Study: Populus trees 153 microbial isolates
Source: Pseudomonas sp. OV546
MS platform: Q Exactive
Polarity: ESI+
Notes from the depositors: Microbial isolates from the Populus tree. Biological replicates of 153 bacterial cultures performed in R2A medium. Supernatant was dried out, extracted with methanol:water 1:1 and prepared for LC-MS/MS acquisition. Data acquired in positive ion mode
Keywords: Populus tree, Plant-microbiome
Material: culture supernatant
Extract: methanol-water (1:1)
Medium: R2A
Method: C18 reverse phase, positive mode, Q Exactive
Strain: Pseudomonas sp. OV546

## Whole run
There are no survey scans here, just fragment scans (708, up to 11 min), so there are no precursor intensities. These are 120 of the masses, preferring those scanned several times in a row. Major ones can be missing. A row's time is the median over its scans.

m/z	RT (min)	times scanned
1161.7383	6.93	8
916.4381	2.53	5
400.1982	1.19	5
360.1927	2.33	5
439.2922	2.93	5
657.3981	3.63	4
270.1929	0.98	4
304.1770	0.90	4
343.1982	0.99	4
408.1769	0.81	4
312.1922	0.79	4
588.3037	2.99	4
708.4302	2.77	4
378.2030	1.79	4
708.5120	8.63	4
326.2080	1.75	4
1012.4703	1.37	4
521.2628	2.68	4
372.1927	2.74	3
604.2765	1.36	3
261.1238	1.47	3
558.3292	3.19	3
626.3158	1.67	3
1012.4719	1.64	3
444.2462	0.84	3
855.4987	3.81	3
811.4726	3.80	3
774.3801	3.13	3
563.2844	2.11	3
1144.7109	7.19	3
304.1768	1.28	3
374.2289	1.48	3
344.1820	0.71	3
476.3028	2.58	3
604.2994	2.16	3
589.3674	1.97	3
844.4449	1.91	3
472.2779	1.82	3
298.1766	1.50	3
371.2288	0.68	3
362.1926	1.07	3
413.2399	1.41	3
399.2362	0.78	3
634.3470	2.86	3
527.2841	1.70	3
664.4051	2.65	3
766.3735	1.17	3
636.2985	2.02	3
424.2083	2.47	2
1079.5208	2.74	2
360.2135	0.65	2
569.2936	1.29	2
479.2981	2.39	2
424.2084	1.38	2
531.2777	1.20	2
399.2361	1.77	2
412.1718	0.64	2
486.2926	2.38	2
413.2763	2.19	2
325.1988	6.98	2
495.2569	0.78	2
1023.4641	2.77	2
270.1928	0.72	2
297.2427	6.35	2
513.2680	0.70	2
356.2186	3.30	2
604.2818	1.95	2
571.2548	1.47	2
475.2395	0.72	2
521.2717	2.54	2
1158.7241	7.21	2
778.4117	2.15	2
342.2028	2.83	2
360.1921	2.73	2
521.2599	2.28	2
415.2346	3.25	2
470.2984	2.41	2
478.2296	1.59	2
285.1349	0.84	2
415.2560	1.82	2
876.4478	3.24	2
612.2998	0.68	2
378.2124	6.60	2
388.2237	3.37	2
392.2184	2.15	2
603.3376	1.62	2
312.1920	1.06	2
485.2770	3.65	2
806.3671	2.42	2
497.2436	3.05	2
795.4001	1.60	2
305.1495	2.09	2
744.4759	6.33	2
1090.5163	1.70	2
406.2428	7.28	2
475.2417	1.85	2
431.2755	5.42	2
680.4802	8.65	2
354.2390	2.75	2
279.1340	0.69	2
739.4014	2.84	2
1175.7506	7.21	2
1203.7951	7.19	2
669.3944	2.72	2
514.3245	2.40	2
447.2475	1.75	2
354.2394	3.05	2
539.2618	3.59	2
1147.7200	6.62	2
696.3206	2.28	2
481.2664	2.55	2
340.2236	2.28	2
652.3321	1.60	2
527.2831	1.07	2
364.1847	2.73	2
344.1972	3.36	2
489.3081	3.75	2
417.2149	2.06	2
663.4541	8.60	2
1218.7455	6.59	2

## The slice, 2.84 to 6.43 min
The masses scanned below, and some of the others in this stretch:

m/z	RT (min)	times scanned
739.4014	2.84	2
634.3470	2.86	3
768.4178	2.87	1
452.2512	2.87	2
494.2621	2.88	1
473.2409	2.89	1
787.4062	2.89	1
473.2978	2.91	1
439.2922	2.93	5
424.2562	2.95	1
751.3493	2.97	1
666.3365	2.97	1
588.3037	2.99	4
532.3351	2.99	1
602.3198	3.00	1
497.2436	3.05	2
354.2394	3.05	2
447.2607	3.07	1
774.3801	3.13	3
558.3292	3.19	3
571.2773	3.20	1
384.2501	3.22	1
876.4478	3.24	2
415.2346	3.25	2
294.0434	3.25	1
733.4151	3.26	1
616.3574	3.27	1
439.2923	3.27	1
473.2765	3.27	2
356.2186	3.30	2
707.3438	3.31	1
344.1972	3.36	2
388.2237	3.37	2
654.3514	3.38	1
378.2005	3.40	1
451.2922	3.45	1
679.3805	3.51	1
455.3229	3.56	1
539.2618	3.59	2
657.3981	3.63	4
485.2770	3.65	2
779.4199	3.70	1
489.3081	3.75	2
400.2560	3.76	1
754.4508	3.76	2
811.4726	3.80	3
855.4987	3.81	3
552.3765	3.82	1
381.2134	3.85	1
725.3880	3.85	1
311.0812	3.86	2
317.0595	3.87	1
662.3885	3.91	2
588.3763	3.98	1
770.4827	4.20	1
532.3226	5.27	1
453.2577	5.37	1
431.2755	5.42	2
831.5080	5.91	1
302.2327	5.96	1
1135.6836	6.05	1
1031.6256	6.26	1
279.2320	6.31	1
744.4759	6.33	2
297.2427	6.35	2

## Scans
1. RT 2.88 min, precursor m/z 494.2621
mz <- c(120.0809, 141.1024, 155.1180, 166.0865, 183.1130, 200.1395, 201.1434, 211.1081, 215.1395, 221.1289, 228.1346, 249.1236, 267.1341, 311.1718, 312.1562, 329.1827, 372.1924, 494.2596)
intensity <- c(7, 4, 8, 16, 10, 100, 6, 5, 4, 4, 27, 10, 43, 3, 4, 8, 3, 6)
Likely formula C23H35N5O7 ([M+H]+, ion C23H36N5O7+). Likely class: Polypeptides.
Peak assignments: m/z 494.2596 precursor | m/z 329.1827 C14H25N4O5+ | m/z 312.1562 C14H22N3O5+ | m/z 267.1341 C13H19N2O4+ | m/z 249.1236 C13H17N2O3+ | m/z 228.1346 C10H18N3O3+ | m/z 221.1289 C12H17N2O2+ | m/z 211.1081 C10H15N2O3+ | m/z 200.1395 C9H18N3O2+ | m/z 183.1130 C9H15N2O2+ | m/z 166.0865 C9H12NO2+ | m/z 155.1180 C8H15N2O+ | m/z 141.1024 C7H13N2O+ | m/z 120.0809 C8H10N+

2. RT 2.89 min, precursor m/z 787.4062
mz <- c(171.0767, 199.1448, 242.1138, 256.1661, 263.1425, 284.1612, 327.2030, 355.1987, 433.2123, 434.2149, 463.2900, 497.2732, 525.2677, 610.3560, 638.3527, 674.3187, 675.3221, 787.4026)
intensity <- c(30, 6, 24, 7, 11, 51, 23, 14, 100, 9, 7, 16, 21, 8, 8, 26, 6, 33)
Fragments with one fitting formula: 171.0767 C7H11N2O3+.

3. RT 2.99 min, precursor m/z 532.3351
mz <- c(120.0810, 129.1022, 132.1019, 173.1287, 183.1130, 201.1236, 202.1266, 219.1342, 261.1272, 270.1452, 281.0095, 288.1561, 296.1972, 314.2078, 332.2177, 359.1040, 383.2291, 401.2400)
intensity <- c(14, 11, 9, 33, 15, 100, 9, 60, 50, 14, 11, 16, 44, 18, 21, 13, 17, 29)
Likely formula C24H45N5O8 ([M+H]+, ion C24H46N5O8+).
Peak assignments: m/z 401.2400 C18H33N4O6+ | m/z 383.2291 C18H31N4O5+ | m/z 332.2177 C15H30N3O5+ | m/z 314.2078 C15H28N3O4+ | m/z 296.1972 C15H26N3O3+ | m/z 288.1561 C12H22N3O5+ | m/z 270.1452 C12H20N3O4+ | m/z 261.1272 C19H17O+ | m/z 219.1342 C9H19N2O4+ | m/z 201.1236 C9H17N2O3+ | m/z 183.1130 C9H15N2O2+ | m/z 173.1287 C8H17N2O2+ | m/z 132.1019 C6H14NO2+ | m/z 120.0810 C8H10N+

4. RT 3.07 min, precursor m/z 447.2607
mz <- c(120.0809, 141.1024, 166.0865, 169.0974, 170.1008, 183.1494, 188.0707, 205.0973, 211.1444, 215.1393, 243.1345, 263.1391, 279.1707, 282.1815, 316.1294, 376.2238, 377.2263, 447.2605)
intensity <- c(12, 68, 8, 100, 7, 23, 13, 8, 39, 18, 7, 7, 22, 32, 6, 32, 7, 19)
Likely formula C23H34N4O5 ([M+H]+, ion C23H35N4O5+). Likely class: Polypeptides.
Peak assignments: m/z 447.2605 precursor | m/z 376.2238 C20H30N3O4+ | m/z 316.1294 C16H18N3O4+ | m/z 282.1815 C14H24N3O3+ | m/z 279.1707 C15H23N2O3+ | m/z 263.1391 C14H19N2O3+ | m/z 243.1345 C11H19N2O4+ | m/z 215.1393 C10H19N2O3+ | m/z 211.1444 C11H19N2O2+ | m/z 205.0973 C11H13N2O2+ | m/z 188.0707 C11H10NO2+ | m/z 183.1494 C10H19N2O+ | m/z 169.0974 C8H13N2O2+ | m/z 166.0865 C9H12NO2+ | m/z 141.1024 C7H13N2O+ | m/z 120.0809 C8H10N+
Ranked candidates for C23H34N4O5 [M+H]+: CC(C)CC(NC(=O)C1CCCN1C(=O)C(C)N)C(=O)NC(Cc1ccccc1)C(=O)O (in silico), p=0.07 | CCC(C)C(NC(=O)C1CCCN1C(=O)C(C)N)C(=O)NC(Cc1ccccc1)C(=O)O (in silico), p=0.03 | none of these, p=0.90

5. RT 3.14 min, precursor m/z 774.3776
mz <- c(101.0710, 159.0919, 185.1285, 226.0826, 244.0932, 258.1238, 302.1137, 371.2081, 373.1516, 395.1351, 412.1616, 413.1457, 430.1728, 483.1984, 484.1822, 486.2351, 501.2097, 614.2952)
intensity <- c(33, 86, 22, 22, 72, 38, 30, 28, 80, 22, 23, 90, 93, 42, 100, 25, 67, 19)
Fragments with one fitting formula: 159.0919 C10H11N2+, 101.0710 C4H9N2O+.

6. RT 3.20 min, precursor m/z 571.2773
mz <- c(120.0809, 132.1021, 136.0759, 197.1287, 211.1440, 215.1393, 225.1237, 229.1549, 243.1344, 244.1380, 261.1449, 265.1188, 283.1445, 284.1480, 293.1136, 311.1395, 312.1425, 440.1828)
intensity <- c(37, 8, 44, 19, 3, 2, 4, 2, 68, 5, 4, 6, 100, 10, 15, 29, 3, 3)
Likely formula C29H38N4O8 ([M+H]+, ion C29H39N4O8+). Likely class: Polypeptides.
Peak assignments: m/z 311.1395 C18H19N2O3+ | m/z 293.1136 C14H17N2O5+ | m/z 283.1445 C17H19N2O2+ | m/z 265.1188 C13H17N2O4+ | m/z 261.1449 C11H21N2O5+ | m/z 243.1344 C11H19N2O4+ | m/z 225.1237 C11H17N2O3+ | m/z 197.1287 C10H17N2O2+ | m/z 136.0759 C8H10NO+ | m/z 132.1021 C6H14NO2+ | m/z 120.0809 C8H10N+
Ranked candidates for C29H38N4O8 [M+H]+: CC(C)CC(NC(=O)C(CCC(=O)O)NC(=O)C(Cc1ccc(O)cc1)NC(=O)C(N)Cc1ccccc1)C(=O)O (in silico), p=0.07 | CCC(C)C(NC(=O)C(CCC(=O)O)NC(=O)C(Cc1ccc(O)cc1)NC(=O)C(N)Cc1ccccc1)C(=O)O (in silico), p=0.06 | none of these, p=0.87

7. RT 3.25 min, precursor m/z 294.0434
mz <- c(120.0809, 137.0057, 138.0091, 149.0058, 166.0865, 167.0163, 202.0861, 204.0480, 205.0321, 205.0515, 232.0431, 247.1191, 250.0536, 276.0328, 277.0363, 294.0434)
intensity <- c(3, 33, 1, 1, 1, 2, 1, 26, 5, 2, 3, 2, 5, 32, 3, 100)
Ion C13H12NO5S+; neutral C13H11NO5S, RDBE 9; structure open.
Peak assignments: m/z 294.0434 precursor | m/z 276.0328 C13H10NO4S+ | m/z 250.0536 C12H12NO3S+ | m/z 232.0431 C12H10NO2S+ | m/z 205.0321 C11H9O2S+ | m/z 204.0480 C11H10NOS+ | m/z 167.0163 C8H7O2S+ | m/z 137.0057 C7H5OS+

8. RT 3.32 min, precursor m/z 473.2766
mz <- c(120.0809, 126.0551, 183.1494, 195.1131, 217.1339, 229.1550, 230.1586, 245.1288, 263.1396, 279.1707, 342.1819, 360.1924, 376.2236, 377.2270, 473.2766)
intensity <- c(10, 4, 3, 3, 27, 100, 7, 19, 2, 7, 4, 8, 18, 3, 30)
Likely formula C25H36N4O5 ([M+H]+, ion C25H37N4O5+). Likely class: Polypeptides.
Peak assignments: m/z 473.2766 precursor | m/z 376.2236 C20H30N3O4+ | m/z 360.1924 C19H26N3O4+ | m/z 342.1819 C19H24N3O3+ | m/z 279.1707 C15H23N2O3+ | m/z 245.1288 C14H17N2O2+ | m/z 229.1550 C11H21N2O3+ | m/z 217.1339 C13H17N2O+ | m/z 120.0809 C8H10N+
Ranked candidates for C25H36N4O5 [M+H]+: CCC(C)C(NC(=O)C1CCCN1C(=O)C(Cc1ccccc1)NC(=O)C1CCCN1)C(=O)O (in silico), p=0.19 | CC(C)CC(NC(=O)C1CCCN1C(=O)C(Cc1ccccc1)NC(=O)C1CCCN1)C(=O)O (in silico), p=0.03 | none of these, p=0.78

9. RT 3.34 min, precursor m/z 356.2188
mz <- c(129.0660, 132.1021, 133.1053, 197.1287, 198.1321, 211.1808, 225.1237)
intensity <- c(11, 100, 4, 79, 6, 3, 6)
Likely formula C17H29N3O5 ([M+H]+, ion C17H30N3O5+).
Peak assignments: m/z 225.1237 C11H17N2O3+ | m/z 197.1287 C10H17N2O2+ | m/z 132.1021 C6H14NO2+ | m/z 129.0660 C5H9N2O2+

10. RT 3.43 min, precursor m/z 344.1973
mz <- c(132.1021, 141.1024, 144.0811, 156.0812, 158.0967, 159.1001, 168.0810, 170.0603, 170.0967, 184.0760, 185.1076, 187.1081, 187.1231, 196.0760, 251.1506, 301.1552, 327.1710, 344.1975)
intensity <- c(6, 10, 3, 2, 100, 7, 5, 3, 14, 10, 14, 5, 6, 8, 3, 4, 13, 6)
Likely formula C19H25N3O3 ([M+H]+, ion C19H26N3O3+). Likely class: Carboxylic acids and derivatives.
Peak assignments: m/z 344.1975 precursor | m/z 327.1710 C19H23N2O3+ | m/z 301.1552 C17H21N2O3+ | m/z 196.0760 C13H10NO+ | m/z 187.1231 C12H15N2+ | m/z 187.1081 C8H15N2O3+ | m/z 185.1076 C12H13N2+ | m/z 184.0760 C12H10NO+ | m/z 170.0967 C12H12N+ | m/z 168.0810 C12H10N+ | m/z 158.0967 C11H12N+ | m/z 141.1024 C7H13N2O+ | m/z 132.1021 C6H14NO2+
Ranked candidates for C19H25N3O3 [M+H]+: CCC(C)C(NC(=O)C1Cc2c([nH]c3ccccc23)C(C)N1)C(=O)O (in silico), p=0.11 | CC(C)CC(NC(=O)C1Cc2c([nH]c3ccccc23)C(C)N1)C(=O)O (in silico), p=0.03 | none of these, p=0.86

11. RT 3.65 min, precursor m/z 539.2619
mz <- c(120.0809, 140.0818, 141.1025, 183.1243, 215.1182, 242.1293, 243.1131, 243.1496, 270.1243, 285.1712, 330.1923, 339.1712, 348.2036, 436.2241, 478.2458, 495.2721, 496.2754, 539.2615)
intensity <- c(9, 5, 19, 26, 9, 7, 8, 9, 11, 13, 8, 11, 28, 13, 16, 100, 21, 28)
Likely formula C27H34N6O6 ([M+H]+, ion C27H35N6O6+). Likely class: Carboxylic acids and derivatives.
Peak assignments: m/z 539.2615 precursor | m/z 495.2721 C26H35N6O4+ | m/z 478.2458 C26H32N5O4+ | m/z 436.2241 C25H30N3O4+ | m/z 348.2036 C17H26N5O3+ | m/z 339.1712 C20H23N2O3+ | m/z 285.1712 C16H21N4O+ | m/z 270.1243 C15H16N3O2+ | m/z 243.1496 C15H19N2O+ | m/z 243.1131 C14H15N2O2+ | m/z 242.1293 C14H16N3O+ | m/z 215.1182 C13H15N2O+ | m/z 183.1243 C8H15N4O+ | m/z 141.1025 C7H13N2O+ | m/z 140.0818 C6H10N3O+ | m/z 120.0809 C8H10N+

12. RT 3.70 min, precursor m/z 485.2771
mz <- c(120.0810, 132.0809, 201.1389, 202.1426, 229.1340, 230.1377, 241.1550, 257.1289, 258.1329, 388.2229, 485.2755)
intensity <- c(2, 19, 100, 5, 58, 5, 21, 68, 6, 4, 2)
Likely formula C26H36N4O5 ([M+H]+, ion C26H37N4O5+). Likely class: Carboxylic acids and derivatives.
Peak assignments: m/z 485.2755 precursor | m/z 388.2229 C21H30N3O4+ | m/z 257.1289 C15H17N2O2+ | m/z 241.1550 C12H21N2O3+ | m/z 229.1340 C14H17N2O+ | m/z 201.1389 C13H17N2+ | m/z 132.0809 C9H10N+

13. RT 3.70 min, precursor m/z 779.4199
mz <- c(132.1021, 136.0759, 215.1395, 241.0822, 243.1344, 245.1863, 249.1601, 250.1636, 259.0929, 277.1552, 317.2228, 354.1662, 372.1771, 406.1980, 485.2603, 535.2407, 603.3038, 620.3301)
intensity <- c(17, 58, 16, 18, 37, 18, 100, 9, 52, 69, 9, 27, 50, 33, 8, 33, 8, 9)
Likely formula C37H58N6O12 ([M+H]+, ion C37H59N6O12+).
Peak assignments: m/z 620.3301 C30H46N5O9+ | m/z 603.3038 C30H43N4O9+ | m/z 535.2407 C25H35N4O9+ | m/z 406.1980 C20H28N3O6+ | m/z 372.1771 C16H26N3O7+ | m/z 354.1662 C16H24N3O6+ | m/z 317.2228 C19H29N2O2+ | m/z 277.1552 C15H21N2O3+ | m/z 259.0929 C10H15N2O6+ | m/z 249.1601 C14H21N2O2+ | m/z 245.1863 C12H25N2O3+ | m/z 243.1344 C11H19N2O4+ | m/z 241.0822 C10H13N2O5+ | m/z 215.1395 C10H19N2O3+ | m/z 136.0759 C8H10NO+ | m/z 132.1021 C6H14NO2+

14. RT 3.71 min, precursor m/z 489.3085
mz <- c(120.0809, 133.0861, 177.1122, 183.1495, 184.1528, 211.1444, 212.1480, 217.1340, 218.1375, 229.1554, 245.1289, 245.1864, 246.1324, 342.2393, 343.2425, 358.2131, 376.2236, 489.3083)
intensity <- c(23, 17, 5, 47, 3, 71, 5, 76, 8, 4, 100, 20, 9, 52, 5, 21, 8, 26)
Likely formula C26H40N4O5 ([M+H]+, ion C26H41N4O5+). Likely class: Polypeptides.
Peak assignments: m/z 489.3083 precursor | m/z 376.2236 C20H30N3O4+ | m/z 358.2131 C20H28N3O3+ | m/z 342.2393 C17H32N3O4+ | m/z 245.1864 C12H25N2O3+ | m/z 245.1289 C14H17N2O2+ | m/z 229.1554 C11H21N2O3+ | m/z 217.1340 C13H17N2O+ | m/z 211.1444 C11H19N2O2+ | m/z 183.1495 C10H19N2O+ | m/z 120.0809 C8H10N+

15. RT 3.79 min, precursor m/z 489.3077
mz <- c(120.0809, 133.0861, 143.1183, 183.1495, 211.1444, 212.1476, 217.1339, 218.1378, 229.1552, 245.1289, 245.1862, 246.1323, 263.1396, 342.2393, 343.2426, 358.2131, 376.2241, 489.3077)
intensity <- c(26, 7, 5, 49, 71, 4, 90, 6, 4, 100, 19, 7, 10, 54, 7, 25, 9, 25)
Likely formula C26H40N4O5 ([M+H]+, ion C26H41N4O5+). Likely class: Polypeptides.
Peak assignments: m/z 489.3077 precursor | m/z 376.2241 C20H30N3O4+ | m/z 358.2131 C20H28N3O3+ | m/z 342.2393 C17H32N3O4+ | m/z 263.1396 C14H19N2O3+ | m/z 245.1862 C12H25N2O3+ | m/z 245.1289 C14H17N2O2+ | m/z 217.1339 C13H17N2O+ | m/z 211.1444 C11H19N2O2+ | m/z 183.1495 C10H19N2O+ | m/z 143.1183 C7H15N2O+ | m/z 120.0809 C8H10N+

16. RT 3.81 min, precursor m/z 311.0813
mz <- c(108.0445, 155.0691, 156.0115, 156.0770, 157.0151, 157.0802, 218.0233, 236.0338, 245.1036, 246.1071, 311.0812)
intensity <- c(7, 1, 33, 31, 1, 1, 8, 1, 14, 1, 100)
Level 2: Sulfadimethoxine | C12H14N4O4S | [M+H]+ | COc1cc(NS(=O)(=O)c2ccc(N)cc2)nc(OC)n1. (Benzenoids > Benzene and substituted derivatives).
Peak assignments: m/z 311.0812 precursor | m/z 245.1036 C12H13N4O2+ | m/z 218.0233 C6H8N3O4S+ from *S(=O)(=O)Nc1cc(OC)nc(OC)n1 | m/z 156.0770 C6H10N3O2+ from *Nc1cc(OC)nc(OC)n1 | m/z 156.0115 C6H6NO2S+ from *S(=O)(=O)c1ccc(N)cc1 | m/z 108.0445 C6H6NO+

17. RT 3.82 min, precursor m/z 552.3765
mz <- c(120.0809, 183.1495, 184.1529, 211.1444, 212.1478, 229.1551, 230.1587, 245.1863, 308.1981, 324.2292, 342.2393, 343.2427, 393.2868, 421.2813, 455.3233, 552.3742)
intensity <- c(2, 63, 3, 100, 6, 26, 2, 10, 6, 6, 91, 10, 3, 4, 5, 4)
Likely formula C28H49N5O6 ([M+H]+, ion C28H50N5O6+).
Peak assignments: m/z 552.3742 precursor | m/z 455.3233 C23H43N4O5+ | m/z 421.2813 C22H37N4O4+ | m/z 342.2393 C17H32N3O4+ | m/z 324.2292 C17H30N3O3+ | m/z 308.1981 C16H26N3O3+ | m/z 245.1863 C12H25N2O3+ | m/z 229.1551 C11H21N2O3+ | m/z 211.1444 C11H19N2O2+ | m/z 183.1495 C10H19N2O+
Ranked candidates for C28H49N5O6 [M+H]+: CCC(C)C(N)C(=O)N1CCCC1C(=O)NC(C(=O)N1CCCC1C(=O)NC(C(=O)O)C(C)CC)C(C)CC (in silico), p=0.10 | CC(C)CC(NC(=O)C(CC(C)C)NC(=O)C1CCCN1C(=O)C(CC(C)C)NC(=O)C1CCCN1)C(=O)O, p=0.04 | none of these, p=0.86

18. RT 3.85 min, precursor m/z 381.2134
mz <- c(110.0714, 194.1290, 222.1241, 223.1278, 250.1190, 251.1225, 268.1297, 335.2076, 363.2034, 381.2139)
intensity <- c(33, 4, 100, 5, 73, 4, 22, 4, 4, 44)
Likely formula C18H28N4O5 ([M+H]+, ion C18H29N4O5+). Likely class: Carboxylic acids and derivatives.
Peak assignments: m/z 381.2139 precursor | m/z 363.2034 C18H27N4O4+ | m/z 268.1297 C12H18N3O4+ | m/z 250.1190 C12H16N3O3+ | m/z 222.1241 C11H16N3O2+ | m/z 110.0714 C5H8N3+

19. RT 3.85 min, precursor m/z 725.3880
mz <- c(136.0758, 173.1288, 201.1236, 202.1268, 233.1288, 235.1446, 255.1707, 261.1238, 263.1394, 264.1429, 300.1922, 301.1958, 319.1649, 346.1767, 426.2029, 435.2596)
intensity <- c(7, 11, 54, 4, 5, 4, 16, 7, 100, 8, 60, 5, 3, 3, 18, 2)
Likely formula C37H52N6O9 ([M+H]+, ion C37H53N6O9+). Likely class: Carboxylic acids and derivatives.
Peak assignments: m/z 426.2029 C23H28N3O5+ | m/z 300.1922 C14H26N3O4+ | m/z 263.1394 C14H19N2O3+ | m/z 261.1238 C14H17N2O3+ | m/z 255.1707 C13H23N2O3+ | m/z 235.1446 C13H19N2O2+ | m/z 233.1288 C13H17N2O2+ | m/z 201.1236 C9H17N2O3+ | m/z 173.1288 C8H17N2O2+ | m/z 136.0758 C8H10NO+
Ranked candidates for C37H52N6O9 [M+H]+: CC(C)CC(NC(=O)C(N)CO)C(=O)NC(C(=O)NC(Cc1ccc(O)cc1)C(=O)N1CCCC1C(=O)NC(Cc1ccccc1)C(=O)O)C(C)C (in silico), p=0.10 | none of these, p=0.90

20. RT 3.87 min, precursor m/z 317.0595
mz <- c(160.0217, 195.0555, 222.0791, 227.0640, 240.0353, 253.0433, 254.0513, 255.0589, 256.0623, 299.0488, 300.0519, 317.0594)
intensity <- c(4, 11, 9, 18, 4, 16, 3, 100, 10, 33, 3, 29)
Likely formula C15H12N2O4S ([M+H]+, ion C15H13N2O4S+).
Peak assignments: m/z 317.0594 precursor | m/z 299.0488 C15H11N2O3S+ | m/z 255.0589 C14H11N2OS+ | m/z 253.0433 C14H9N2OS+ | m/z 227.0640 C13H11N2S+ | m/z 195.0555 C12H7N2O+ | m/z 160.0217 C9H6NS+

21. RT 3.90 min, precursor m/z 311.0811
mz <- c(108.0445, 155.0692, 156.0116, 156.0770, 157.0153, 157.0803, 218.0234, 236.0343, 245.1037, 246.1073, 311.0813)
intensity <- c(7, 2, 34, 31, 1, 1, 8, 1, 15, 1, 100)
[M+H]+ of Sulfadimethoxine (C12H14N4O4S); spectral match. COc1cc(NS(=O)(=O)c2ccc(N)cc2)nc(OC)n1. Belongs to Benzenoids / Benzene and substituted derivatives.
Peak assignments: m/z 311.0813 precursor | m/z 245.1037 C12H13N4O2+ | m/z 218.0234 C6H8N3O4S+ from *S(=O)(=O)Nc1cc(OC)nc(OC)n1 | m/z 156.0770 C6H10N3O2+ from *Nc1cc(OC)nc(OC)n1 | m/z 156.0116 C6H6NO2S+ from *S(=O)(=O)c1ccc(N)cc1 | m/z 108.0445 C6H6NO+

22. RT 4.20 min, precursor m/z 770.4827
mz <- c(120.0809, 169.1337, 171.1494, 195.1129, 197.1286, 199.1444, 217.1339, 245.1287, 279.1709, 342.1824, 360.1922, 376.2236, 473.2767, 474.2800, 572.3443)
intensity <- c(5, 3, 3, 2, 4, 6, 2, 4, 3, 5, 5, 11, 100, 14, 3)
Likely formula C40H63N7O8 ([M+H]+, ion C40H64N7O8+). Likely class: Polypeptides.
Peak assignments: m/z 473.2767 C25H37N4O5+ | m/z 342.1824 C19H24N3O3+ | m/z 245.1287 C14H17N2O2+ | m/z 199.1444 C10H19N2O2+ | m/z 197.1286 C10H17N2O2+ | m/z 120.0809 C8H10N+
Ranked candidates for C40H63N7O8 [M+H]+: CC(C)CC(NC(=O)C(Cc1ccccc1)NC(=O)C1CCCN1C(=O)C1CCCN1C(=O)C(NC(=O)C(NC(=O)C(N)C(C)C)C(C)C)C(C)C)C(=O)O (in silico), p=0.15 | none of these, p=0.85

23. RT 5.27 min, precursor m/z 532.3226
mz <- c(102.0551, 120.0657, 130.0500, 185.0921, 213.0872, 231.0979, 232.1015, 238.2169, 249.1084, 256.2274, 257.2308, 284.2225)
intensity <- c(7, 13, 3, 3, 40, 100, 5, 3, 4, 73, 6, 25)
Fragments with one fitting formula: 120.0657 C4H10NO3+, 102.0551 C4H8NO2+.

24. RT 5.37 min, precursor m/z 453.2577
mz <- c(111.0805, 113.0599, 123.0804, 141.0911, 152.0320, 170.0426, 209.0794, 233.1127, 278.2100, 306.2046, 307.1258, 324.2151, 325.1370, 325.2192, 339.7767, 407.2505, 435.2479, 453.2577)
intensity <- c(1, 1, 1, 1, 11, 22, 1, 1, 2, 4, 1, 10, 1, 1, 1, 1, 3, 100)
Likely formula C21H38N2O7 ([M+Na]+, ion C21H38N2NaO7+).
Peak assignments: m/z 453.2577 precursor | m/z 435.2479 C21H36N2NaO6+ | m/z 407.2505 C20H36N2NaO5+ | m/z 325.1370 C13H22N2NaO6+ | m/z 324.2151 C16H31NNaO4+ | m/z 306.2046 C16H29NNaO3+ | m/z 278.2100 C15H29NNaO2+ | m/z 209.0794 C9H14NaO4+ | m/z 170.0426 C5H9NNaO4+ | m/z 152.0320 C5H7NNaO3+ | m/z 123.0804 C8H11O+ | m/z 113.0599 C6H9O2+ | m/z 111.0805 C7H11O+
Ranked candidates for C21H38N2O7 [M+Na]+: CCCCCCCC(O)CC(=O)NC(CC(C)C)C(=O)NC(CCC(=O)O)C(=O)O (in silico), p=0.10 | CCCCCCCC(O)CC(=O)NC(C(=O)NC(CCC(=O)O)C(=O)O)C(C)CC (in silico), p=0.05 | none of these, p=0.85

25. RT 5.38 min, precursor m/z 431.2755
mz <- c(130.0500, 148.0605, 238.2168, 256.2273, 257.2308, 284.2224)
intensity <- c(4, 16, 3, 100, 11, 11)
Comes out with scan 24, and together they fit one molecule, C21H38N2O7, as [M+Na]+ there and [M+H]+ here. So this ion is probably C21H39N2O7+.
Peak assignments: m/z 284.2224 C16H30NO3+ | m/z 256.2273 C15H30NO2+ | m/z 148.0605 C5H10NO4+
Ranked candidates for C21H38N2O7 [M+H]+: CCCCCCCC(O)CC(=O)NC(CC(C)C)C(=O)NC(CCC(=O)O)C(=O)O (in silico), p=0.09 | CCCCCCCC(O)CC(=O)NC(C(=O)NC(CCC(=O)O)C(=O)O)C(C)CC (in silico), p=0.06 | none of these, p=0.85

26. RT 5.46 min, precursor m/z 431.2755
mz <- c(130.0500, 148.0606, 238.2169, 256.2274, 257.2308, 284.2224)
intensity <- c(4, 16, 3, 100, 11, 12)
Appears at about the same time as scan 24, and the two masses fit one molecule, C21H38N2O7, as [M+Na]+ there and [M+H]+ here. So this ion is probably C21H39N2O7+.
Peak assignments: m/z 284.2224 C16H30NO3+ | m/z 256.2274 C15H30NO2+ | m/z 148.0606 C5H10NO4+
Ranked candidates for C21H38N2O7 [M+H]+: CCCCCCCC(O)CC(=O)NC(CC(C)C)C(=O)NC(CCC(=O)O)C(=O)O (in silico), p=0.09 | CCCCCCCC(O)CC(=O)NC(C(=O)NC(CCC(=O)O)C(=O)O)C(C)CC (in silico), p=0.06 | none of these, p=0.85

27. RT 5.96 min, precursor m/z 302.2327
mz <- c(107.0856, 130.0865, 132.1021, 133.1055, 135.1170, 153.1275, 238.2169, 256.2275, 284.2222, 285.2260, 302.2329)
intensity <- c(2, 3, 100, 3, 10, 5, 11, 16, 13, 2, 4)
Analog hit: 3-hydroxydecanoyl alanine | CCCCCCCC(O)CC(=O)NC(C)C(=O)O | [M+H]+ | delta +42.0470 | +C3H6. So [M+H]+ of C16H31NO4. The link is tentative.
Peak assignments: m/z 302.2329 precursor | m/z 284.2222 C16H30NO3+ | m/z 256.2275 C15H30NO2+ | m/z 238.2169 C15H28NO+ | m/z 153.1275 C10H17O+ | m/z 135.1170 C10H15+ | m/z 132.1021 C6H14NO2+ | m/z 130.0865 C6H12NO2+ | m/z 107.0856 C8H11+

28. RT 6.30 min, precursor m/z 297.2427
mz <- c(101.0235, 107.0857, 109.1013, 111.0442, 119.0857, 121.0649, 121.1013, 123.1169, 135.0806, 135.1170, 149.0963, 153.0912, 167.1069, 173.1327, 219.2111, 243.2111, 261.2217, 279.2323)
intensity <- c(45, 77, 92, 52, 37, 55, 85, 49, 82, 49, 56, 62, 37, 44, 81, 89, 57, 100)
Ion formula C18H33O3+; adduct and structure open.
Peak assignments: m/z 279.2323 C18H31O2+ | m/z 261.2217 C18H29O+ | m/z 243.2111 C18H27+ | m/z 219.2111 C16H27+ | m/z 167.1069 C10H15O2+ | m/z 153.0912 C9H13O2+ | m/z 149.0963 C10H13O+ | m/z 135.1170 C10H15+ | m/z 135.0806 C9H11O+ | m/z 123.1169 C9H15+ | m/z 121.1013 C9H13+ | m/z 121.0649 C8H9O+ | m/z 119.0857 C9H11+ | m/z 111.0442 C6H7O2+ | m/z 109.1013 C8H13+ | m/z 107.0857 C8H11+ | m/z 101.0235 C4H5O3+

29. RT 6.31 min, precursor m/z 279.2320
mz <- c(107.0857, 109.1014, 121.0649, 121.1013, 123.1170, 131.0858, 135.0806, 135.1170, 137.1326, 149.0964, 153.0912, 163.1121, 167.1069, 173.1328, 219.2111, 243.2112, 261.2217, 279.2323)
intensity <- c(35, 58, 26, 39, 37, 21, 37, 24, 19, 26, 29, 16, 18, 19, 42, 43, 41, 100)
Ion formula C18H31O2+; adduct and structure open.
Peak assignments: m/z 279.2323 precursor | m/z 261.2217 C18H29O+ | m/z 243.2112 C18H27+ | m/z 219.2111 C16H27+ | m/z 167.1069 C10H15O2+ | m/z 163.1121 C11H15O+ | m/z 153.0912 C9H13O2+ | m/z 149.0964 C10H13O+ | m/z 137.1326 C10H17+ | m/z 135.1170 C10H15+ | m/z 135.0806 C9H11O+ | m/z 131.0858 C10H11+ | m/z 123.1170 C9H15+ | m/z 121.1013 C9H13+ | m/z 121.0649 C8H9O+ | m/z 109.1014 C8H13+ | m/z 107.0857 C8H11+

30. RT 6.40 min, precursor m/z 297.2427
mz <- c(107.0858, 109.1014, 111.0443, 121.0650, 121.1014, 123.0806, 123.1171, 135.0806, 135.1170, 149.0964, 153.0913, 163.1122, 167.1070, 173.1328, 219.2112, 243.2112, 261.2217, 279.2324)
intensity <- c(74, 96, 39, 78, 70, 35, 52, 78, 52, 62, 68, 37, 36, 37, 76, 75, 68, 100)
Ion formula C18H33O3+; adduct and structure open.
Peak assignments: m/z 279.2324 C18H31O2+ | m/z 261.2217 C18H29O+ | m/z 243.2112 C18H27+ | m/z 219.2112 C16H27+ | m/z 167.1070 C10H15O2+ | m/z 163.1122 C11H15O+ | m/z 153.0913 C9H13O2+ | m/z 149.0964 C10H13O+ | m/z 135.1170 C10H15+ | m/z 135.0806 C9H11O+ | m/z 123.1171 C9H15+ | m/z 123.0806 C8H11O+ | m/z 121.1014 C9H13+ | m/z 121.0650 C8H9O+ | m/z 111.0443 C6H7O2+ | m/z 109.1014 C8H13+ | m/z 107.0858 C8H11+

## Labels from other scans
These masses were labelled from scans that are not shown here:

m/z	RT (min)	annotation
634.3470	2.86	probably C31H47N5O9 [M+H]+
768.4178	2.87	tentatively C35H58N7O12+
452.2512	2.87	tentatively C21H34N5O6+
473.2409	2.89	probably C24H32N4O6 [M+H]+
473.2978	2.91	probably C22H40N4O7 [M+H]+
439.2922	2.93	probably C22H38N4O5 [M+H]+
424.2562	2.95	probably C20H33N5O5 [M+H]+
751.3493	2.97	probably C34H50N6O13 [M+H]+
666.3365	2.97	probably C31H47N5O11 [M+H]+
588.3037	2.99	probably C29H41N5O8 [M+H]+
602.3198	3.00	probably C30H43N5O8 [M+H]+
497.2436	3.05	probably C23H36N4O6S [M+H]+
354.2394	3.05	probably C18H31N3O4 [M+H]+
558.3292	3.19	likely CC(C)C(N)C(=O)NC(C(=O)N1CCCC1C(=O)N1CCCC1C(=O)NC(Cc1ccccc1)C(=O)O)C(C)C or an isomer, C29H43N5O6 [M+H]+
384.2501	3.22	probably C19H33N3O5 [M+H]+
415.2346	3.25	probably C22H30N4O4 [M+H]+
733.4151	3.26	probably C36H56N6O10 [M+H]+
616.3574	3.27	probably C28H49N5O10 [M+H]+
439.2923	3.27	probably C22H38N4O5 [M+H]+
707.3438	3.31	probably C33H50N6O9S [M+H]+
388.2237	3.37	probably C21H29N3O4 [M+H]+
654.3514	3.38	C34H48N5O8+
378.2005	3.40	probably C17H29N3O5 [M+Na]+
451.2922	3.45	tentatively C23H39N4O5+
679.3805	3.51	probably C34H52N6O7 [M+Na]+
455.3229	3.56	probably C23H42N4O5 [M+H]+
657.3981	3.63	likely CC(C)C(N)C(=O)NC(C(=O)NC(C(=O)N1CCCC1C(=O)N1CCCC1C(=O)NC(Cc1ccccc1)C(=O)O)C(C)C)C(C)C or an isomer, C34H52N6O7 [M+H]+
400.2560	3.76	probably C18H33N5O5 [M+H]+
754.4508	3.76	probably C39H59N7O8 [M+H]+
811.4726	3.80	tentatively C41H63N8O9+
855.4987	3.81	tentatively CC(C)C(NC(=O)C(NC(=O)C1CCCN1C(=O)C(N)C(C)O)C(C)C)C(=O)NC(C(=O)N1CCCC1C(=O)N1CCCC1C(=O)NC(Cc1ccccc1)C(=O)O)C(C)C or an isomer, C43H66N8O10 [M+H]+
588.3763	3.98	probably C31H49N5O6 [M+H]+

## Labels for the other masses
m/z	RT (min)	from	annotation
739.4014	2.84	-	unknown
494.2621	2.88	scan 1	probably C23H35N5O7 [M+H]+
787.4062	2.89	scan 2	unknown
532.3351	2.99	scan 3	probably C24H45N5O8 [M+H]+
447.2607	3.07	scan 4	probably C23H34N4O5 [M+H]+
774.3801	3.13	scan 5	unknown
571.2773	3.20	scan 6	probably C29H38N4O8 [M+H]+
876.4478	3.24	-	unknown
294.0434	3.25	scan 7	C13H12NO5S+
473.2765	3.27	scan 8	probably C25H36N4O5 [M+H]+
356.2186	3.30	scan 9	probably C17H29N3O5 [M+H]+
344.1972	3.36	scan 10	probably C19H25N3O3 [M+H]+
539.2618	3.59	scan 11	probably C27H34N6O6 [M+H]+
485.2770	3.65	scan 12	probably C26H36N4O5 [M+H]+
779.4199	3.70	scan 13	probably C37H58N6O12 [M+H]+
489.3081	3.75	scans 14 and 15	probably C26H40N4O5 [M+H]+
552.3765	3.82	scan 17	probably C28H49N5O6 [M+H]+
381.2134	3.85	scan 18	probably C18H28N4O5 [M+H]+
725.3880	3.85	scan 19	probably C37H52N6O9 [M+H]+
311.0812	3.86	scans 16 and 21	putatively Sulfadimethoxine, C12H14N4O4S [M+H]+, often an added standard
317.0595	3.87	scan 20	probably C15H12N2O4S [M+H]+
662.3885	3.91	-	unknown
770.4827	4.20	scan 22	probably C40H63N7O8 [M+H]+
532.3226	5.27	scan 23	unknown
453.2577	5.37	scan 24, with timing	probably [M+Na]+ of the molecule that gives 431.2755 (C21H38N2O7)
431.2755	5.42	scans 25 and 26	probably C21H38N2O7 [M+H]+
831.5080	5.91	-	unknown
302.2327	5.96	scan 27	probably C16H31NO4 [M+H]+
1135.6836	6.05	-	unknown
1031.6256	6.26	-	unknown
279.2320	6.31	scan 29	C18H31O2+
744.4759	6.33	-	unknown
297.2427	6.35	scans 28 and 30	C18H33O3+

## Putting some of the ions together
- At 5.42 min, 2 masses probably come from one molecule, C21H38N2O7: 431.2755 [M+H]+ and 453.2577 [M+Na]+.